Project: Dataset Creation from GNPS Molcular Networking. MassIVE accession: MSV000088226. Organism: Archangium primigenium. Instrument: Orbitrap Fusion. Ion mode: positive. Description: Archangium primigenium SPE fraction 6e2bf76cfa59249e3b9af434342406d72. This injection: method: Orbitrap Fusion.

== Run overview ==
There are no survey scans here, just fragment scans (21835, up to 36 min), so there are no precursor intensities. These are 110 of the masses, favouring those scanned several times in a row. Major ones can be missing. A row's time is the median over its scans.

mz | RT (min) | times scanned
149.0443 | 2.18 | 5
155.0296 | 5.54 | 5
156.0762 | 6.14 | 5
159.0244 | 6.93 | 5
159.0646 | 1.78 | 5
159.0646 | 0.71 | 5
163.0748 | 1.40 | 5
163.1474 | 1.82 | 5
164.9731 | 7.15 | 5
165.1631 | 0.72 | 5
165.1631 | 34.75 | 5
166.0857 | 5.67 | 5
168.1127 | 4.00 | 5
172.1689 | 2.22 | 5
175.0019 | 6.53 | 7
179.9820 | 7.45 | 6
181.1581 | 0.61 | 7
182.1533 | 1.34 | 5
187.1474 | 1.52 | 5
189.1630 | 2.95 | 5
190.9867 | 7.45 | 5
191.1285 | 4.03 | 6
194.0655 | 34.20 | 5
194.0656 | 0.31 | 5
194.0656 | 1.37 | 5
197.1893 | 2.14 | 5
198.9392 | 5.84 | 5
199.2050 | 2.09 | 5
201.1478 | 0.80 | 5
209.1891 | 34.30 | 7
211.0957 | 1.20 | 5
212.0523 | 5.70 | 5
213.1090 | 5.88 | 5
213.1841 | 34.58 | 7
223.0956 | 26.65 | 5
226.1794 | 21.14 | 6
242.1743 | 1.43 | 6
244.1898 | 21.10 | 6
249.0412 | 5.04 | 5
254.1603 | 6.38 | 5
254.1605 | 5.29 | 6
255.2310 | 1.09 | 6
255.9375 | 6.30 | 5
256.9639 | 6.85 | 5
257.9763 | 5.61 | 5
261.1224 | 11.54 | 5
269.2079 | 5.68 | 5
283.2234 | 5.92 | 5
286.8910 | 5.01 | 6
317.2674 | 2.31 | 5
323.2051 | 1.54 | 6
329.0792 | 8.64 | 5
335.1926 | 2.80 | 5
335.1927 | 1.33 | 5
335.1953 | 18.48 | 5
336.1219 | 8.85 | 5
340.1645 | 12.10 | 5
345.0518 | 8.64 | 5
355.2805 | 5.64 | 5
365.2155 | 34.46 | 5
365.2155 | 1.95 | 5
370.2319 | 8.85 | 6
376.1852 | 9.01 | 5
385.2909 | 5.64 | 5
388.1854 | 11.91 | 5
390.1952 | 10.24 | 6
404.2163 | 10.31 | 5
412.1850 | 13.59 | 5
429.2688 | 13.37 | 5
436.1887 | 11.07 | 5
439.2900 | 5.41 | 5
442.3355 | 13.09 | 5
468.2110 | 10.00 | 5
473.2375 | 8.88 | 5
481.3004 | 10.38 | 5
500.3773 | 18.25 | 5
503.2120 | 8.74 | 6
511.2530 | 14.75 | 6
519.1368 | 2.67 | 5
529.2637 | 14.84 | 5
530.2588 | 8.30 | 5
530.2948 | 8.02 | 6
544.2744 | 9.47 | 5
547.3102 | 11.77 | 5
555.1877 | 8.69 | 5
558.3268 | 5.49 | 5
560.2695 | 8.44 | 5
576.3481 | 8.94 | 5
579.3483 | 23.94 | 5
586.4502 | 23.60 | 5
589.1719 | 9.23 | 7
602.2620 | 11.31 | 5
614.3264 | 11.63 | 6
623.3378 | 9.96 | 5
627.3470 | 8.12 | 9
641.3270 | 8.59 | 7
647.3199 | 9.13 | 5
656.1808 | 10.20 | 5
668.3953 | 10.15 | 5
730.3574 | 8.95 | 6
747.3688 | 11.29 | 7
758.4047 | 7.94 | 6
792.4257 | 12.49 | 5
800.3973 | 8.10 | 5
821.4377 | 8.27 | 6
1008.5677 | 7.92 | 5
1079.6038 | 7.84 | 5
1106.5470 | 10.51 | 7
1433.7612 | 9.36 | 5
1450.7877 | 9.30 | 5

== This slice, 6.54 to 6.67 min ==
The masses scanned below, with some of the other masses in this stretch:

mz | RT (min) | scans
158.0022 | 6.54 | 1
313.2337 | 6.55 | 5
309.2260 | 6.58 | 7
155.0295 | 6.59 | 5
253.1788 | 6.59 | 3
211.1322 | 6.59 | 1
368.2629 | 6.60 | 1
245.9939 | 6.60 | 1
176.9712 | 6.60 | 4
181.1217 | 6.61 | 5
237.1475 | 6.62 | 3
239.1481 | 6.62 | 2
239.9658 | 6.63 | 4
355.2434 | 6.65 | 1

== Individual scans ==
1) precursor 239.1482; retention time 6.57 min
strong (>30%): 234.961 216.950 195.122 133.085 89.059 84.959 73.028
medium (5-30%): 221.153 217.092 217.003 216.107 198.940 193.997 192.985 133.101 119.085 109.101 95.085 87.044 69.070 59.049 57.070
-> Likely pentaethylene glycol, OCCOCCOCCOCCOCCO (C10H22O6, [M+H]+).
Annotated peaks:
- 57.070 C4H9+
- 59.049 C3H7O+
- 69.070 C5H9+
- 73.028 C3H5O2+
- 87.044 C4H7O2+
- 89.059 C4H9O2+ (piece *CCOCCO)
- 95.085 C7H11+
- 109.101 C8H13+
- 119.085 C9H11+
- 133.085 C6H13O3+ (piece *CCOCCOCCO)
- 195.122 C8H19O5+ (loss of C2H4O)
Possible structures for C10H22O6 [M+H]+ (probability):
- pentaethylene glycol, OCCOCCOCCOCCOCCO, p=0.85
- something else, p=0.15

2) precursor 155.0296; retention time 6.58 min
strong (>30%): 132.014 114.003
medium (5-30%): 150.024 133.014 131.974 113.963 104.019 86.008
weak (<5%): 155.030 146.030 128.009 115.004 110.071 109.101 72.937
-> Probably not a sample metabolite as such: magnesium adduct ion, MgC4H7N2O3+. A better scan would help confirm this.

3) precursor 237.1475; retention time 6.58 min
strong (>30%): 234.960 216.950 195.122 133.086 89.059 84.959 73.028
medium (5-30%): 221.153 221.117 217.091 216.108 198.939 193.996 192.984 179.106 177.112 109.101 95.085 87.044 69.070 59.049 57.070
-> Ion C14H21O3+, likely [M+H]+ of C14H20O3; structure open.
Annotated peaks:
- 57.070 C4H9+
- 59.049 C3H7O+
- 69.070 C5H9+
- 73.028 C3H5O2+
- 87.044 C4H7O2+
- 95.085 C7H11+
- 109.101 C8H13+
- 179.106 C11H15O2+ (loss of C3H6O)
- 221.117 C13H17O3+ (loss of CH4)

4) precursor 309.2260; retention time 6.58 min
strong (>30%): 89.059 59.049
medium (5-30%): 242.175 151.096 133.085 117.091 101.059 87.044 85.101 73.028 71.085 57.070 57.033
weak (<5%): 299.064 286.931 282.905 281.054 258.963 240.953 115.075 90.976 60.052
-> Ion C15H33O6+, likely [M+H]+ of C15H32O6; structure open.
Annotated peaks:
- 57.033 C3H5O+
- 57.070 C4H9+
- 59.049 C3H7O+
- 71.085 C5H11+
- 73.028 C3H5O2+
- 85.101 C6H13+
- 87.044 C4H7O2+
- 89.059 C4H9O2+
- 101.059 C5H9O2+
- 117.091 C6H13O2+
- 133.085 C6H13O3+
- 151.096 C6H15O4+

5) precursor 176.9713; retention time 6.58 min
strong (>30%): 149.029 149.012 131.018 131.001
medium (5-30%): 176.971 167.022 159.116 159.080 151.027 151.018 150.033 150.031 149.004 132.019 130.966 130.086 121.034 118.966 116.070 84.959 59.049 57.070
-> Formula: undetermined. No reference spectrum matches.

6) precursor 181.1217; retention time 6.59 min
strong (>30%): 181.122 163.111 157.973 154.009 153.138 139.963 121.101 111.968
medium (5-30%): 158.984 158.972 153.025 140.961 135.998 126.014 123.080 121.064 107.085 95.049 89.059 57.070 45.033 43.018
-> Ion C11H17O2+, likely [M+H]+ of C11H16O2; structure open.

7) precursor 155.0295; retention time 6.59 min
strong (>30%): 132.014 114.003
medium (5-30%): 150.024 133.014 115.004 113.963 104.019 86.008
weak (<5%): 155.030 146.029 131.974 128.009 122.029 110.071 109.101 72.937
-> Probably not a sample metabolite as such: magnesium adduct ion, MgC4H7N2O3+. A better scan would help confirm this.

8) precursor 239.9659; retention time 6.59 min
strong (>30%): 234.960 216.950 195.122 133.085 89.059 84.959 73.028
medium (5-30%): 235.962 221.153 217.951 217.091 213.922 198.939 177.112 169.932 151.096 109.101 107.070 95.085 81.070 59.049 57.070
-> Formula: undetermined. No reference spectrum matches.

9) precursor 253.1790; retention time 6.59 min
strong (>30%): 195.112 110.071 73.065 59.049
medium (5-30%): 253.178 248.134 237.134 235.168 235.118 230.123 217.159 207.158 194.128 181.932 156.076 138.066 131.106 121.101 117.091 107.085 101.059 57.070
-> Ion C15H25O3+, likely [M+H]+ of C15H24O3; structure open. Some main peaks are unassigned, so the spectrum may be mixed.

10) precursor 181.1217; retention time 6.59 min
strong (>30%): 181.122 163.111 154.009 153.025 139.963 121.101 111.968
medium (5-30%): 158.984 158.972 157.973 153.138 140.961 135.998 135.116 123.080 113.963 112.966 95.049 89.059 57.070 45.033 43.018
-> Ion C11H17O2+, likely [M+H]+ of C11H16O2; structure open.

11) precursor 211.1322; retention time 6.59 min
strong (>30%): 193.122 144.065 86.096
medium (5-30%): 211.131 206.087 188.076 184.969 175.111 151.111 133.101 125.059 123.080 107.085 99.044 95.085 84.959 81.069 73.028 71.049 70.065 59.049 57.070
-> Precursor loses H2O to 193.122, 2 H2O to 175.111, C2H4O2 to 151.111. Fragments with one fitting formula: 151.111 C10H15O+, 133.101 C10H13+, 125.059 C7H9O2+, 123.080 C8H11O+, 107.085 C8H11+, 99.044 C5H7O2+, 95.085 C7H11+, 86.096 C5H12N+, 81.069 C6H9+, 73.028 C3H5O2+, 71.049 C4H7O+, 59.049 C3H7O+, 57.070 C4H9+. Formula: undetermined. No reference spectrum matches.

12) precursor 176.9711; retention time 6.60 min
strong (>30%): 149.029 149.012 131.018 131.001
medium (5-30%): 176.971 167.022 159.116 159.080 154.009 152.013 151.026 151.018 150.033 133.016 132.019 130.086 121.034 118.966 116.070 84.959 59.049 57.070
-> Formula: undetermined. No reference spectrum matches.

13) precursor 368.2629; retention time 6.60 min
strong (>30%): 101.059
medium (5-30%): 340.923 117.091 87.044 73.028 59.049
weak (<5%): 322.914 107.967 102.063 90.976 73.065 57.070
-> Ion C17H38NO7+, likely [M+NH4]+ of C17H34O7; structure open.
Annotated peaks:
- 57.070 C4H9+
- 59.049 C3H7O+
- 73.028 C3H5O2+
- 87.044 C4H7O2+
- 101.059 C5H9O2+
- 117.091 C6H13O2+

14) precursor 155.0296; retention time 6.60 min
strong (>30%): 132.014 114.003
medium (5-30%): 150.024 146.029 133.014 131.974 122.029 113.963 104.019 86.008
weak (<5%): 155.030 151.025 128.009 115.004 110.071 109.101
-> Probably not a sample metabolite as such: magnesium adduct ion, MgC4H7N2O3+.

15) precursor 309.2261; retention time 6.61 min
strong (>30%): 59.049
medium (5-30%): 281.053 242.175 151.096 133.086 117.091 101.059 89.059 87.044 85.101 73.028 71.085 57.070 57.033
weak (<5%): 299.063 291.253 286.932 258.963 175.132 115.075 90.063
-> Ion C15H33O6+, likely [M+H]+ of C15H32O6; structure open. Class: Organooxygen compounds.
Annotated peaks:
- 57.033 C3H5O+
- 57.070 C4H9+
- 59.049 C3H7O+
- 71.085 C5H11+
- 73.028 C3H5O2+
- 85.101 C6H13+
- 87.044 C4H7O2+
- 89.059 C4H9O2+
- 101.059 C5H9O2+
- 117.091 C6H13O2+
- 133.086 C6H13O3+
- 151.096 C6H15O4+

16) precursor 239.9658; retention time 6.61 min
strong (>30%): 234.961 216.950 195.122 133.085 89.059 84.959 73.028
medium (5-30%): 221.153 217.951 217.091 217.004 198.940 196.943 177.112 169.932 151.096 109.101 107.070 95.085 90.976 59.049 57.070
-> Formula: undetermined. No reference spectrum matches.

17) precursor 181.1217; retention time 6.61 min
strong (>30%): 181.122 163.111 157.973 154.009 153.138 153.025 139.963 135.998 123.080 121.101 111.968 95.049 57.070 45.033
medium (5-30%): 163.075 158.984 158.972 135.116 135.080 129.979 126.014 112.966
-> Ion C11H17O2+, likely [M+H]+ of C11H16O2; structure open.

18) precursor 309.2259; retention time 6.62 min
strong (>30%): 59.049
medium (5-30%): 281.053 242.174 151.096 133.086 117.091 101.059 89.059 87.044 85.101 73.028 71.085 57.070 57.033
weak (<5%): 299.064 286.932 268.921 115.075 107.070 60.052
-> Ion C15H33O6+, likely [M+H]+ of C15H32O6; structure open.
Annotated peaks:
- 57.033 C3H5O+
- 57.070 C4H9+
- 59.049 C3H7O+
- 71.085 C5H11+
- 73.028 C3H5O2+
- 85.101 C6H13+
- 87.044 C4H7O2+
- 89.059 C4H9O2+
- 101.059 C5H9O2+
- 117.091 C6H13O2+
- 133.086 C6H13O3+
- 151.096 C6H15O4+

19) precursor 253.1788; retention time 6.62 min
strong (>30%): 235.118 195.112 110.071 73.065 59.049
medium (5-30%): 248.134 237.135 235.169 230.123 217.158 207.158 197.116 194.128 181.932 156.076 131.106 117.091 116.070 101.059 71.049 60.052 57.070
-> Ion C15H25O3+, likely [M+H]+ of C15H24O3; structure open.

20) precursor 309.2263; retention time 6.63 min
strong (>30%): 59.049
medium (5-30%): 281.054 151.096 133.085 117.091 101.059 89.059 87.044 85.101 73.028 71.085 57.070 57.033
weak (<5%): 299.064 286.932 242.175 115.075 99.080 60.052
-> Ion C15H33O6+, likely [M+H]+ of C15H32O6; structure open.
Annotated peaks:
- 57.033 C3H5O+
- 57.070 C4H9+
- 59.049 C3H7O+
- 71.085 C5H11+
- 73.028 C3H5O2+
- 85.101 C6H13+
- 87.044 C4H7O2+
- 89.059 C4H9O2+
- 101.059 C5H9O2+
- 117.091 C6H13O2+
- 133.085 C6H13O3+
- 151.096 C6H15O4+

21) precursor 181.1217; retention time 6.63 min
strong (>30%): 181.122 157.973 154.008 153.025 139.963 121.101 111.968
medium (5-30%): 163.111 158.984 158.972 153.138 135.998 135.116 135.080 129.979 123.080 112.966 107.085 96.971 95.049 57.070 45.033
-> Ion C11H17O2+, likely [M+H]+ of C11H16O2; structure open.

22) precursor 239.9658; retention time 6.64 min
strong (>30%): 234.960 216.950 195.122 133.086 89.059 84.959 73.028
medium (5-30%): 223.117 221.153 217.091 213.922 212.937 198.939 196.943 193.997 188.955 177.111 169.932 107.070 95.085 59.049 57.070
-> Formula: undetermined. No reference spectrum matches.

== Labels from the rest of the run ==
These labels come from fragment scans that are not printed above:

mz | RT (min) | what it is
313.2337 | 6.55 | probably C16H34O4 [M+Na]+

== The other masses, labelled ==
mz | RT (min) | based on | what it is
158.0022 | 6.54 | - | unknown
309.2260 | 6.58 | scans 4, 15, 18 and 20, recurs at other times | probably C15H32O6 [M+H]+ (perhaps background, or a peak's tail)
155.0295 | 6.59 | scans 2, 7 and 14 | probably a magnesium adduct ion
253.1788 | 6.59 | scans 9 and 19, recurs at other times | probably C15H24O3 [M+H]+ (the spectrum may be mixed) (perhaps background, or a peak's tail)
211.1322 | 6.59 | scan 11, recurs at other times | unknown (perhaps background, or a peak's tail)
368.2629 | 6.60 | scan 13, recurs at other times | probably C17H34O7 [M+NH4]+ (perhaps background, or a peak's tail)
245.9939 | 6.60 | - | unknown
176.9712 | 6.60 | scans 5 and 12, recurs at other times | unknown (perhaps background, or a peak's tail)
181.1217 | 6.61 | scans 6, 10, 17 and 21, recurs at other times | probably C11H16O2 [M+H]+ (perhaps background, or a peak's tail)
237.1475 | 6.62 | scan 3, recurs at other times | probably C14H20O3 [M+H]+ (perhaps background, or a peak's tail)
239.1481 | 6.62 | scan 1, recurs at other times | likely pentaethylene glycol, C10H22O6 [M+H]+, usually a lab contaminant (perhaps background, or a peak's tail)
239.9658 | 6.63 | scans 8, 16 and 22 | unknown
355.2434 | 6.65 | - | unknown